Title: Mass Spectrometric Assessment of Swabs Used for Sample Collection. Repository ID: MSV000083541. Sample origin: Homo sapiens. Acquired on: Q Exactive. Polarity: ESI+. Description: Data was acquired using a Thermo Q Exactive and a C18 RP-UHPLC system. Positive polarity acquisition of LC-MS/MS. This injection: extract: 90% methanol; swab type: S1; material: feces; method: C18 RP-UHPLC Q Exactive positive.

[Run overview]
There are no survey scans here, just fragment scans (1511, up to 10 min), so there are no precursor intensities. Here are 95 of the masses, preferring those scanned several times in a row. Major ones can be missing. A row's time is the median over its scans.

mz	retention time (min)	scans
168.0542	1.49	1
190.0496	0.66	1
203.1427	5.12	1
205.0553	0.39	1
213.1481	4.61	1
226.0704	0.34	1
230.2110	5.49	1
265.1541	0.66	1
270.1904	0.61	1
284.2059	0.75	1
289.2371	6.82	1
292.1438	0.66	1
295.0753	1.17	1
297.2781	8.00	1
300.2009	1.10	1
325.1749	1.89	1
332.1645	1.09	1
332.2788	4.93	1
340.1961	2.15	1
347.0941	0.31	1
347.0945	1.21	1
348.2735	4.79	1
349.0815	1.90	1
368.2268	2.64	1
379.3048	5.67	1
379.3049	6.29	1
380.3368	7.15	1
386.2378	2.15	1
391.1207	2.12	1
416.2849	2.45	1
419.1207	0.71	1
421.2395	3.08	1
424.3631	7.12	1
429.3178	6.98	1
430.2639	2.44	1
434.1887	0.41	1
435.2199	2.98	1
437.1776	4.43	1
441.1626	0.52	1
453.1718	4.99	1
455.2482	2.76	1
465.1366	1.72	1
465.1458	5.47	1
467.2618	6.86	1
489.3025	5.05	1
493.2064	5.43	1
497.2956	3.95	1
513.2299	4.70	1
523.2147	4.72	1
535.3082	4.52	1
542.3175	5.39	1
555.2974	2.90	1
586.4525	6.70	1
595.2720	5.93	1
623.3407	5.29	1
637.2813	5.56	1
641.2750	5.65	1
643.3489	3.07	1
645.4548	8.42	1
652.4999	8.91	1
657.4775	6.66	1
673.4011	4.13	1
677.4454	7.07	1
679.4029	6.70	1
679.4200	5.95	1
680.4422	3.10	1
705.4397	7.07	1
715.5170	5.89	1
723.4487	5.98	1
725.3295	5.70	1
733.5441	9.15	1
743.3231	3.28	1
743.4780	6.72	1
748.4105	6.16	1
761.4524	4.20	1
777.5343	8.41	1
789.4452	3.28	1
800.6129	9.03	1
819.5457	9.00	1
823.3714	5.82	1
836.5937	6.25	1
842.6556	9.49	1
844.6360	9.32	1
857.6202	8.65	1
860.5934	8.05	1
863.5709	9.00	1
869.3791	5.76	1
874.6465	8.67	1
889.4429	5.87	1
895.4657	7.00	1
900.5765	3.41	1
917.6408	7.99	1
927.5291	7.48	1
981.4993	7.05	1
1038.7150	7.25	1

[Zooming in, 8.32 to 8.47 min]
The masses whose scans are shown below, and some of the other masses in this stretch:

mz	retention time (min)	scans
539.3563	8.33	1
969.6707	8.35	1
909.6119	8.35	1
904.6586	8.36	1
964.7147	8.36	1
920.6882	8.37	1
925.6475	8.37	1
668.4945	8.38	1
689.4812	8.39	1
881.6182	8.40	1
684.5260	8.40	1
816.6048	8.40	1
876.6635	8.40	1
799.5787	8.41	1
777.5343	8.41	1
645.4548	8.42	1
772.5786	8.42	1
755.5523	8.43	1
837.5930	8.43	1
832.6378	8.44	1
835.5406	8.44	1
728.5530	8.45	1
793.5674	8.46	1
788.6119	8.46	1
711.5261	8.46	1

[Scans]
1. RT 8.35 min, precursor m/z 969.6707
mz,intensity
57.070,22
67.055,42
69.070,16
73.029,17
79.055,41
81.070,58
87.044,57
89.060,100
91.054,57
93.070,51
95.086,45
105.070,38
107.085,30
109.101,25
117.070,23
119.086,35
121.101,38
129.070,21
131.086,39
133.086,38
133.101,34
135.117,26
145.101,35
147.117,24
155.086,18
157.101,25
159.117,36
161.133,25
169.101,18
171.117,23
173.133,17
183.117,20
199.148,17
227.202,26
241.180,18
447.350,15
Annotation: C48H98NaO17+; most likely C48H98O17 as [M+Na]+. No structure assigned. This ion alone may not settle the call. Confidence 0.77.
Fragment ions:
- 57.070 = C4H9+
- 67.055 = C5H7+
- 69.070 = C5H9+
- 73.029 = C3H5O2+
- 79.055 = C6H7+
- 81.070 = C6H9+
- 87.044 = C4H7O2+
- 89.060 = C4H9O2+
- 91.054 = C7H7+
- 93.070 = C7H9+
- 95.086 = C7H11+
- 105.070 = C8H9+
- 107.085 = C8H11+
- 109.101 = C8H13+
- 117.070 = C9H9+
- 119.086 = C9H11+
- 121.101 = C9H13+
- 129.070 = C10H9+
- 135.117 = C10H15+
- 145.101 = C11H13+
- 147.117 = C11H15+
- 155.086 = C12H11+
- 157.101 = C12H13+
- 159.117 = C12H15+
- 161.133 = C12H17+
- 169.101 = C13H13+
- 171.117 = C13H15+
- 173.133 = C13H17+
- 183.117 = C14H15+
- 199.148 = C15H19+
- 241.180 = C14H25O3+

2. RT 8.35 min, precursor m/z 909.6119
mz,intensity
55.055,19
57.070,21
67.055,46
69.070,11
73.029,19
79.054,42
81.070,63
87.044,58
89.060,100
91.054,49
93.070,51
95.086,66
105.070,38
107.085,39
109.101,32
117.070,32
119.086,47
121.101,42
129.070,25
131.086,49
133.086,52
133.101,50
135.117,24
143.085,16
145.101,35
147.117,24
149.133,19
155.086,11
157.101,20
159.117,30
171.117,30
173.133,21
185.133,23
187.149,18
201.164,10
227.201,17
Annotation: Small ions: 173.133 C13H17+, 171.117 C13H15+, 159.117 C12H15+, 157.101 C12H13+, 155.086 C12H11+, 149.133 C11H17+, 147.117 C11H15+, 145.101 C11H13+, 143.085 C11H11+, 135.117 C10H15+, 129.070 C10H9+, 121.101 C9H13+, 119.086 C9H11+, 117.070 C9H9+, 109.101 C8H13+, 107.085 C8H11+, 105.070 C8H9+, 95.086 C7H11+, 93.070 C7H9+, 91.054 C7H7+, 89.060 C4H9O2+, 87.044 C4H7O2+, 81.070 C6H9+, 79.054 C6H7+, 73.029 C3H5O2+, 69.070 C5H9+, 67.055 C5H7+, 57.070 C4H9+, 55.055 C4H7+. Commonly read as 91.054 (benzyl or tropylium), 89.060 (polyethylene glycol unit), though other structures fit. No formula scored well. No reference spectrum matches.

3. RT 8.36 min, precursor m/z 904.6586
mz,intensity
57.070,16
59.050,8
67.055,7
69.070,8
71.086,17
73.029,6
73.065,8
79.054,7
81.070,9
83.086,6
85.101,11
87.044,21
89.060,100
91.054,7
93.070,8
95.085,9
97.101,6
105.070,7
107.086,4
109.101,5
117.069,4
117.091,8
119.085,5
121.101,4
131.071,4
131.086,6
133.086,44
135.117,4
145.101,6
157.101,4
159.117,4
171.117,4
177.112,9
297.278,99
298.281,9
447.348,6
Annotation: Small ions: 145.101 C11H13+, 119.085 C9H11+, 117.091 C6H13O2+, 105.070 C8H9+, 97.101 C7H13+, 95.085 C7H11+, 93.070 C7H9+, 91.054 C7H7+, 89.060 C4H9O2+, 87.044 C4H7O2+, 85.101 C6H13+, 83.086 C6H11+, 81.070 C6H9+, 79.054 C6H7+, 73.065 C4H9O+, 73.029 C3H5O2+, 71.086 C5H11+, 69.070 C5H9+, 67.055 C5H7+, 59.050 C3H7O+, 57.070 C4H9+. Commonly read as 89.060 (polyethylene glycol unit), though other structures fit. No formula scored well. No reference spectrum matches.

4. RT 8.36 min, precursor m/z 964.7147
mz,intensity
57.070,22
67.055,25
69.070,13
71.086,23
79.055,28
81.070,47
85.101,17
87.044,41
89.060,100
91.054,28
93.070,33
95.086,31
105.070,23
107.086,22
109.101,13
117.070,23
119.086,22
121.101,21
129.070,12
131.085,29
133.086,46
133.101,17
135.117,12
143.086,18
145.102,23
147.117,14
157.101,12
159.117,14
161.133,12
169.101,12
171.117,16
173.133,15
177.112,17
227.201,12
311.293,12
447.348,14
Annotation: Comes out with scan 1, and together they fit one molecule, C48H98O17, as [M+Na]+ there and [M+NH4]+ here. That would make the ion C48H102NO17+.
Fragment ions:
- 57.070 = C4H9+
- 67.055 = C5H7+
- 69.070 = C5H9+
- 71.086 = C5H11+
- 79.055 = C6H7+
- 81.070 = C6H9+
- 85.101 = C6H13+
- 87.044 = C4H7O2+
- 89.060 = C4H9O2+
- 91.054 = C7H7+
- 93.070 = C7H9+
- 95.086 = C7H11+
- 105.070 = C8H9+
- 107.086 = C8H11+
- 109.101 = C8H13+
- 117.070 = C9H9+
- 119.086 = C9H11+
- 121.101 = C9H13+
- 129.070 = C10H9+
- 135.117 = C10H15+
- 143.086 = C11H11+
- 145.102 = C11H13+
- 147.117 = C11H15+
- 157.101 = C12H13+
- 159.117 = C12H15+
- 161.133 = C12H17+
- 169.101 = C13H13+
- 171.117 = C13H15+
- 173.133 = C13H17+
- 227.201 = C14H27O2+
- 311.293 = C20H39O2+
- 447.348 = C28H47O4+

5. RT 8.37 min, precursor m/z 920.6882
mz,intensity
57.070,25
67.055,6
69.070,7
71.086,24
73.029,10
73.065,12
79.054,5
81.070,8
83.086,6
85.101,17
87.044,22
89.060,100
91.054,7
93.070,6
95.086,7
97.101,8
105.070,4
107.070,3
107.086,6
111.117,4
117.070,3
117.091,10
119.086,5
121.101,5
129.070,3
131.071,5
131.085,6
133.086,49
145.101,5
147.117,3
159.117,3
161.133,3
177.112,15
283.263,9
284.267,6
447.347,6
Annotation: Small ions: 145.101 C11H13+, 131.071 C6H11O3+, 121.101 C9H13+, 119.086 C9H11+, 117.091 C6H13O2+, 107.086 C8H11+, 97.101 C7H13+, 95.086 C7H11+, 93.070 C7H9+, 91.054 C7H7+, 89.060 C4H9O2+, 87.044 C4H7O2+, 85.101 C6H13+, 83.086 C6H11+, 81.070 C6H9+, 73.065 C4H9O+, 73.029 C3H5O2+, 71.086 C5H11+, 69.070 C5H9+, 67.055 C5H7+, 57.070 C4H9+. Commonly read as 89.060 (polyethylene glycol unit), though other structures fit. No formula scored well. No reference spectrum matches.

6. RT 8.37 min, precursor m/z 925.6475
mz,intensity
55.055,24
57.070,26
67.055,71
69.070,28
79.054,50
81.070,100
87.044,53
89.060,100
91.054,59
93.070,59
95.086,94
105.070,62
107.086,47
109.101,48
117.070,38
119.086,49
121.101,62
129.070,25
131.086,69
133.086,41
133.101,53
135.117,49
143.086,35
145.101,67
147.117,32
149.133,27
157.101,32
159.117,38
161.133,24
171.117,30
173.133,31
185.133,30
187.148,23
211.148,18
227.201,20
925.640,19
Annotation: Small ions: 173.133 C13H17+, 171.117 C13H15+, 161.133 C12H17+, 159.117 C12H15+, 157.101 C12H13+, 149.133 C11H17+, 147.117 C11H15+, 145.101 C11H13+, 143.086 C11H11+, 135.117 C10H15+, 129.070 C10H9+, 121.101 C9H13+, 119.086 C9H11+, 117.070 C9H9+, 109.101 C8H13+, 107.086 C8H11+, 105.070 C8H9+, 95.086 C7H11+, 93.070 C7H9+, 91.054 C7H7+, 89.060 C4H9O2+, 87.044 C4H7O2+, 81.070 C6H9+, 79.054 C6H7+, 69.070 C5H9+, 67.055 C5H7+, 57.070 C4H9+, 55.055 C4H7+. Commonly read as 91.054 (benzyl or tropylium), 89.060 (polyethylene glycol unit), though other structures fit. No formula scored well. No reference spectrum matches.

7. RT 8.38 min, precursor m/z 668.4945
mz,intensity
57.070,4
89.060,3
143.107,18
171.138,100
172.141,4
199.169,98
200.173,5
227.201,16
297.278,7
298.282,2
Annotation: [M+NH4]+ of C34H66O11; best candidate, uncertain: CCCCCCCCCC(=O)OCCOCCOCCOCCOCCOCCOCCOCCOC(=O)CCCCCCC. Confidence 0.52.
Chance of each structure for C34H66O11 [M+NH4]+:
- CCCCCCCCCC(=O)OCCOCCOCCOCCOCCOCCOCCOCCOC(=O)CCCCCCC 52%
- CCCCCCCCCC(=O)OCCOCCOCCOCCOCCOCCOCCOCCOC(=O)C(CC)CCCC 18%
- something else 30%
Fragment ions:
- 57.070 = C4H9+
- 143.107 = C8H15O2+
- 171.138 = C10H19O2+
- 199.169 = C12H23O2+
- 227.201 = C14H27O2+
- 297.278 = C19H37O2+

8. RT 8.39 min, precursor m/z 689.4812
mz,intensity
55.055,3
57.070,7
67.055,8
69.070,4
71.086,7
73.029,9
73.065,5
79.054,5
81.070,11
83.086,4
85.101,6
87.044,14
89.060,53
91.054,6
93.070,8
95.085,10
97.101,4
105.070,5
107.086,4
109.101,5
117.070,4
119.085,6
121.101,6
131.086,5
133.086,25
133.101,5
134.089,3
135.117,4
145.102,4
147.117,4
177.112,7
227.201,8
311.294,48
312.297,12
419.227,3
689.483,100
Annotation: Tentative formulas, best first: C37H69O11+, score 0.67. Top candidate: [M+H]+ of C37H68O11. Assuming C37H69O11+: assigned product ions: 419.227 C20H35O9+, 311.294 C20H39O2+, 227.201 C14H27O2+, 147.117 C11H15+, 145.102 C11H13+, 135.117 C10H15+, 121.101 C9H13+, 119.085 C9H11+, 117.070 C9H9+, 109.101 C8H13+, 107.086 C8H11+, 105.070 C8H9+, 97.101 C7H13+, 95.085 C7H11+, 93.070 C7H9+, 91.054 C7H7+, 87.044 C4H7O2+, 85.101 C6H13+, 83.086 C6H11+, 81.070 C6H9+, 79.054 C6H7+, 73.065 C4H9O+, 73.029 C3H5O2+, 71.086 C5H11+, 69.070 C5H9+, 67.055 C5H7+, 57.070 C4H9+, 55.055 C4H7+. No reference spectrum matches.

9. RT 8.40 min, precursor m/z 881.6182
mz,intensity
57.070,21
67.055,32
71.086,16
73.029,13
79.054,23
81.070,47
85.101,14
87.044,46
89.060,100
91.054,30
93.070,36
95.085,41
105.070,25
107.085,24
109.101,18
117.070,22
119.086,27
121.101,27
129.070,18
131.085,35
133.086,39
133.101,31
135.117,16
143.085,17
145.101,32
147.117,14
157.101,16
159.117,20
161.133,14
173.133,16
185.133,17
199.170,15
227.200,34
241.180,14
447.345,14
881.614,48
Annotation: C44H90NaO15+; most likely C44H90O15 as [M+Na]+. No structure assigned. This ion alone may not settle the call. Confidence 0.78.
Fragment ions:
- 57.070 = C4H9+
- 67.055 = C5H7+
- 71.086 = C5H11+
- 73.029 = C3H5O2+
- 79.054 = C6H7+
- 81.070 = C6H9+
- 85.101 = C6H13+
- 87.044 = C4H7O2+
- 89.060 = C4H9O2+
- 91.054 = C7H7+
- 93.070 = C7H9+
- 95.085 = C7H11+
- 105.070 = C8H9+
- 107.085 = C8H11+
- 109.101 = C8H13+
- 117.070 = C9H9+
- 119.086 = C9H11+
- 121.101 = C9H13+
- 129.070 = C10H9+
- 135.117 = C10H15+
- 143.085 = C11H11+
- 145.101 = C11H13+
- 147.117 = C11H15+
- 157.101 = C12H13+
- 159.117 = C12H15+
- 161.133 = C12H17+
- 173.133 = C13H17+
- 185.133 = C14H17+
- 199.170 = C12H23O2+
- 227.200 = C14H27O2+
- 241.180 = C14H25O3+
- 881.614 = C44H90NaO15+ (precursor)

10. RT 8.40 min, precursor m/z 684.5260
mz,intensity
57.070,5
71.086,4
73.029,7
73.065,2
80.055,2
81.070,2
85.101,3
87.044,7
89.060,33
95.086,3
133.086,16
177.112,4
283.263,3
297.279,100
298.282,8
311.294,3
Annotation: Small ions: 89.060 C4H9O2+, 87.044 C4H7O2+, 73.029 C3H5O2+. Commonly read as 89.060 (polyethylene glycol unit), though other structures fit. Tentative formulas, best first: C35H74NO11+, score 0.08. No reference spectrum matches.

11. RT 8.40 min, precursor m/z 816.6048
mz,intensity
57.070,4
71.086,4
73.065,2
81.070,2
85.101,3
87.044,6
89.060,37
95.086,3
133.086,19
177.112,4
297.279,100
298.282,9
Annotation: C41H86NO14+; most likely C41H82O14 as [M+NH4]+. No structure assigned. Confidence 0.91.
Chance of each structure for C41H82O14 [M+NH4]+:
- CCCCCCCCCCCCCCCCC(=O)OCCOCCOCCOCCOCCOCCOCCOCCOCCOCCOCCOCCO (in silico) 19%
- something else 81%
Fragment ions:
- 57.070 = C4H9+
- 71.086 = C5H11+
- 87.044 = C4H7O2+
- 89.060 = C4H9O2+
- 297.279 = C19H37O2+

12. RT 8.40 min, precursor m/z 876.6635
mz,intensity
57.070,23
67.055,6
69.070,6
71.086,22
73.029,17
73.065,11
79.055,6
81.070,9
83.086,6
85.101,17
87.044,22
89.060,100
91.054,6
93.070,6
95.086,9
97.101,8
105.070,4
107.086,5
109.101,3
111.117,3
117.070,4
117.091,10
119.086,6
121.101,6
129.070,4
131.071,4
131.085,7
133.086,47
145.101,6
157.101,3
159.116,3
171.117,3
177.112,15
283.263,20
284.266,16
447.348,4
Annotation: Elutes with scan 9, and together they fit one molecule, C44H90O15, as [M+Na]+ there and [M+NH4]+ here. Tentatively CCCCCCCCCCCCCCCCOCCOCCOCCOCCOCCOCCOCCOCCOCCOCCOCCOCCOCCOCCO or a related isomer (C44H90O15, [M+NH4]+). Confidence 0.56. Likely class: Organooxygen compounds.
Fragment ions:
- 57.070 = C4H9+
- 67.055 = C5H7+
- 69.070 = C5H9+
- 71.086 = C5H11+
- 73.029 = C3H5O2+
- 73.065 = C4H9O+
- 79.055 = C6H7+
- 81.070 = C6H9+
- 83.086 = C6H11+
- 85.101 = C6H13+
- 87.044 = C4H7O2+
- 89.060 = C4H9O2+
- 91.054 = C7H7+
- 93.070 = C7H9+
- 95.086 = C7H11+
- 97.101 = C7H13+
- 105.070 = C8H9+
- 107.086 = C8H11+
- 117.091 = C6H13O2+
- 119.086 = C9H11+
- 121.101 = C9H13+
- 145.101 = C11H13+
- 283.263 = C18H35O2+
- 447.348 = C28H47O4+

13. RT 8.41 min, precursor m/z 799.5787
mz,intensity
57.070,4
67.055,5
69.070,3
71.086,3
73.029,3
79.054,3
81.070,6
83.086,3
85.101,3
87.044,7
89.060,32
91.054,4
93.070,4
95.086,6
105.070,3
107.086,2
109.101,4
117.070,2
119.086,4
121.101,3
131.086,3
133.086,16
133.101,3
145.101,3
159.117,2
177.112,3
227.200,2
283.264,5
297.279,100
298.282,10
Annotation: Appears at about the same time as scan 11, and the two masses fit one molecule, C41H82O14, as [M+NH4]+ there and [M+H]+ here. The ion is then C41H83O14+.
Fragment ions:
- 67.055 = C5H7+
- 81.070 = C6H9+
- 87.044 = C4H7O2+
- 89.060 = C4H9O2+
- 95.086 = C7H11+
- 283.264 = C18H35O2+
- 297.279 = C19H37O2+

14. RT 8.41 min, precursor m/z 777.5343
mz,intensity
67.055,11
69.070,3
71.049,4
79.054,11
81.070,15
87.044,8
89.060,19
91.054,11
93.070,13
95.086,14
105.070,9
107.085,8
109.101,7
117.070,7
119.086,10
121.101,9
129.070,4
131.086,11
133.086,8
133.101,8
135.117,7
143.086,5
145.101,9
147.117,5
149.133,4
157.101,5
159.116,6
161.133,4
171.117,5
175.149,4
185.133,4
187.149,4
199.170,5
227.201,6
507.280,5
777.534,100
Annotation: C39H78NaO13+; most likely C39H78O13 as [M+Na]+. No structure assigned. This ion alone may not settle the call. Confidence 0.74.
Fragment ions:
- 67.055 = C5H7+
- 69.070 = C5H9+
- 71.049 = C4H7O+
- 79.054 = C6H7+
- 81.070 = C6H9+
- 87.044 = C4H7O2+
- 89.060 = C4H9O2+
- 91.054 = C7H7+
- 93.070 = C7H9+
- 95.086 = C7H11+
- 105.070 = C8H9+
- 107.085 = C8H11+
- 109.101 = C8H13+
- 117.070 = C9H9+
- 119.086 = C9H11+
- 121.101 = C9H13+
- 129.070 = C10H9+
- 135.117 = C10H15+
- 143.086 = C11H11+
- 145.101 = C11H13+
- 147.117 = C11H15+
- 149.133 = C11H17+
- 157.101 = C12H13+
- 159.116 = C12H15+
- 161.133 = C12H17+
- 171.117 = C13H15+
- 175.149 = C13H19+
- 185.133 = C14H17+
- 187.149 = C14H19+
- 199.170 = C12H23O2+
- 227.201 = C14H27O2+
- 507.280 = C22H44NaO11+
- 777.534 = C39H78NaO13+ (precursor)

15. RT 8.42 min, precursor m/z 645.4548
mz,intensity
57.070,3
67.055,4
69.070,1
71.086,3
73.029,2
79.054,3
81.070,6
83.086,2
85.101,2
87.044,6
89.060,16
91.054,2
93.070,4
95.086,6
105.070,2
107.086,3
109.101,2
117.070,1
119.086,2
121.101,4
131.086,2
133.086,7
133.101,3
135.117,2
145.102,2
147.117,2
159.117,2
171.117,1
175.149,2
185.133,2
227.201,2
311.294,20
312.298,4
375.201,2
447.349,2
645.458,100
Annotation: Ion formula probably C33H66NaO10+. This ion alone may not settle the call. Confidence 0.73.
Fragment ions:
- 57.070 = C4H9+
- 67.055 = C5H7+
- 69.070 = C5H9+
- 71.086 = C5H11+
- 73.029 = C3H5O2+
- 79.054 = C6H7+
- 81.070 = C6H9+
- 83.086 = C6H11+
- 85.101 = C6H13+
- 87.044 = C4H7O2+
- 89.060 = C4H9O2+
- 91.054 = C7H7+
- 93.070 = C7H9+
- 95.086 = C7H11+
- 105.070 = C8H9+
- 107.086 = C8H11+
- 109.101 = C8H13+
- 117.070 = C9H9+
- 119.086 = C9H11+
- 121.101 = C9H13+
- 135.117 = C10H15+
- 145.102 = C11H13+
- 147.117 = C11H15+
- 159.117 = C12H15+
- 171.117 = C13H15+
- 175.149 = C13H19+
- 185.133 = C14H17+
- 227.201 = C14H27O2+
- 311.294 = C20H39O2+
- 645.458 = C33H66NaO10+ (precursor)

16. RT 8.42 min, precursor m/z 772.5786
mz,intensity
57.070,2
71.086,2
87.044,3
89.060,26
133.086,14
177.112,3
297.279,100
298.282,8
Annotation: Comes out with scan 14, and together they fit one molecule, C39H78O13, as [M+Na]+ there and [M+NH4]+ here. That would make the ion C39H82NO13+.
Chance of each structure for C39H78O13 [M+NH4]+:
- CCCCCCCCCCCCCCCCC(=O)OCCOCCOCCOCCOCCOCCOCCOCCOCCOCCOCCO (in silico) 19%
- something else 81%
Fragment ions:
- 89.060 = C4H9O2+
- 297.279 = C19H37O2+

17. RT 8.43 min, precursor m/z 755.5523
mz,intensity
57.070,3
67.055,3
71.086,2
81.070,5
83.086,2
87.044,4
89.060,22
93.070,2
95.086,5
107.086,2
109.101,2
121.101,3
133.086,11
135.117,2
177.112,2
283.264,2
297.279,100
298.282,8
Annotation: Appears at about the same time as scan 14, and together they fit one molecule, C39H78O13, as [M+Na]+ there and [M+H]+ here. So this ion is probably C39H79O13+.
Fragment ions:
- 81.070 = C6H9+
- 89.060 = C4H9O2+
- 95.086 = C7H11+
- 297.279 = C19H37O2+

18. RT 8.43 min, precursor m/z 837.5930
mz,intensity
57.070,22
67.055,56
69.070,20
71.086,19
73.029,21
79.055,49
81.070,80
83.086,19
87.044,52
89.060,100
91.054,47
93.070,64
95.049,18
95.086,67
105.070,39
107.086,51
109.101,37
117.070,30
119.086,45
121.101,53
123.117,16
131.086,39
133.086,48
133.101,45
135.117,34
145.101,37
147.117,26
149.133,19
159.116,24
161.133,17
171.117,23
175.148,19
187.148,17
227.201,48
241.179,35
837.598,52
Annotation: Small ions: 171.117 C13H15+, 161.133 C12H17+, 159.116 C12H15+, 149.133 C11H17+, 147.117 C11H15+, 145.101 C11H13+, 135.117 C10H15+, 123.117 C9H15+, 121.101 C9H13+, 119.086 C9H11+, 117.070 C9H9+, 109.101 C8H13+, 107.086 C8H11+, 105.070 C8H9+, 95.086 C7H11+, 95.049 C6H7O+, 93.070 C7H9+, 91.054 C7H7+, 89.060 C4H9O2+, 87.044 C4H7O2+, 83.086 C6H11+, 81.070 C6H9+, 79.055 C6H7+, 73.029 C3H5O2+, 71.086 C5H11+, 69.070 C5H9+, 67.055 C5H7+, 57.070 C4H9+. Commonly read as 91.054 (benzyl or tropylium), 89.060 (polyethylene glycol unit), though other structures fit. No formula scored well. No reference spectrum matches.

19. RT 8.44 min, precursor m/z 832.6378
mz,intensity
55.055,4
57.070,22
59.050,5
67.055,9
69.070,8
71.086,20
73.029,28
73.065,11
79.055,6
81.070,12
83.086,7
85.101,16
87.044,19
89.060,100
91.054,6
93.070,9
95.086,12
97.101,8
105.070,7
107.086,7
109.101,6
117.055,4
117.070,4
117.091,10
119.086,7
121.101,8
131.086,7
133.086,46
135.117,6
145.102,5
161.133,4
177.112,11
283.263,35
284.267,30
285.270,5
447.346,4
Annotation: C42H90NO14+; most likely C42H86O14 as [M+NH4]+. No structure assigned. A better scan would help confirm this. Confidence 0.80.
Chance of each structure for C42H86O14 [M+NH4]+:
- CCCCCCCCCCCCCCCCOCCOCCOCCOCCOCCOCCOCCOCCOCCOCCOCCOCCOCCO 40%
- something else 60%
Fragment ions:
- 55.055 = C4H7+
- 57.070 = C4H9+
- 59.050 = C3H7O+
- 67.055 = C5H7+
- 69.070 = C5H9+
- 71.086 = C5H11+
- 73.029 = C3H5O2+
- 73.065 = C4H9O+
- 79.055 = C6H7+
- 81.070 = C6H9+
- 83.086 = C6H11+
- 85.101 = C6H13+
- 87.044 = C4H7O2+
- 89.060 = C4H9O2+
- 91.054 = C7H7+
- 93.070 = C7H9+
- 95.086 = C7H11+
- 97.101 = C7H13+
- 105.070 = C8H9+
- 107.086 = C8H11+
- 109.101 = C8H13+
- 117.055 = C5H9O3+
- 117.070 = C9H9+
- 117.091 = C6H13O2+
- 119.086 = C9H11+
- 121.101 = C9H13+
- 135.117 = C10H15+
- 145.102 = C11H13+
- 161.133 = C12H17+
- 283.263 = C18H35O2+
- 447.346 = C28H47O4+

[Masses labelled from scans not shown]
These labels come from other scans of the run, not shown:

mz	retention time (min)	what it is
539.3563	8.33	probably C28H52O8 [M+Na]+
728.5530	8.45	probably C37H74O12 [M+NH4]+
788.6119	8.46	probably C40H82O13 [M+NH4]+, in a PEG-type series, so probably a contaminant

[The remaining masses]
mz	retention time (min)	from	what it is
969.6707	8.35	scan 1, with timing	probably [M+Na]+ of the molecule that gives 964.7147 (C48H98O17), in a PEG-type series, so probably a contaminant
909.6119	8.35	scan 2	not assigned
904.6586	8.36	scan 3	not assigned
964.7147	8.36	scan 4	probably C48H98O17 [M+NH4]+, in a PEG-type series, so probably a contaminant
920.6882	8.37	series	probably a PEG-type polymer or detergent, one of a series with steps of C2H4O
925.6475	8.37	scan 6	not assigned
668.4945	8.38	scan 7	tentatively CCCCCCCCCC(=O)OCCOCCOCCOCCOCCOCCOCCOCCOC(=O)CCCCCCC, C34H66O11 [M+NH4]+, usually a lab contaminant
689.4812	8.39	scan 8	not assigned
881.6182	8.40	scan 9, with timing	probably [M+Na]+ of the molecule that gives 876.6635 (C44H90O15), usually a lab contaminant
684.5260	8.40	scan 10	not assigned
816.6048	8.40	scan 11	probably C41H82O14 [M+NH4]+
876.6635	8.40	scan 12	tentatively CCCCCCCCCCCCCCCCOCCOCCOCCOCCOCCOCCOCCOCCOCCOCCOCCOCCOCCOCCO or an isomer, C44H90O15 [M+NH4]+, usually a lab contaminant
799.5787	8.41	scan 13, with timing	probably [M+H]+ of the molecule that gives 816.6048 (C41H82O14)
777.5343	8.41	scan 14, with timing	probably [M+Na]+ of the molecule that gives 772.5786 (C39H78O13)
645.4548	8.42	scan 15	tentatively C33H66NaO10+
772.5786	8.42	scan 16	probably C39H78O13 [M+NH4]+
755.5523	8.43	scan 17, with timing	probably [M+H]+ of the molecule that gives 772.5786 (C39H78O13)
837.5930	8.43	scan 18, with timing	probably [M+Na]+ of the molecule that gives 832.6378 (C42H86O14), in a PEG-type series, so probably a contaminant
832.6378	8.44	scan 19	probably C42H86O14 [M+NH4]+, in a PEG-type series, so probably a contaminant
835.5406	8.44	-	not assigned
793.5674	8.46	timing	probably [M+Na]+ of the molecule that gives 788.6119 (C40H82O13), in a PEG-type series, so probably a contaminant
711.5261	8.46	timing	probably [M+H]+ of the molecule that gives 728.5530 (C37H74O12)

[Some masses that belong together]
- At 8.36 min, 2 masses probably come from one molecule, C48H98O17, in a PEG-type series, so probably a contaminant: 964.7147 [M+NH4]+ and 969.6707 [M+Na]+.
- At 8.40 min, 2 masses probably come from one molecule, C41H82O14: 816.6048 [M+NH4]+ and 799.5787 [M+H]+.
- At 8.40 min, 2 masses probably come from one molecule, tentatively CCCCCCCCCCCCCCCCOCCOCCOCCOCCOCCOCCOCCOCCOCCOCCOCCOCCOCCOCCO or an isomer (C44H90O15), usually a lab contaminant: 876.6635 [M+NH4]+ and 881.6182 [M+Na]+.
- At 8.42 min, 3 masses probably come from one molecule, C39H78O13: 772.5786 [M+NH4]+, 755.5523 [M+H]+ and 777.5343 [M+Na]+.
- At 8.44 min, 2 masses probably come from one molecule, C42H86O14, in a PEG-type series, so probably a contaminant: 832.6378 [M+NH4]+ and 837.5930 [M+Na]+.
- At 8.45 min, 2 masses probably come from one molecule, C37H74O12: 728.5530 [M+NH4]+ and 711.5261 [M+H]+.
- At 8.46 min, 2 masses probably come from one molecule, C40H82O13, in a PEG-type series, so probably a contaminant: 788.6119 [M+NH4]+ and 793.5674 [M+Na]+.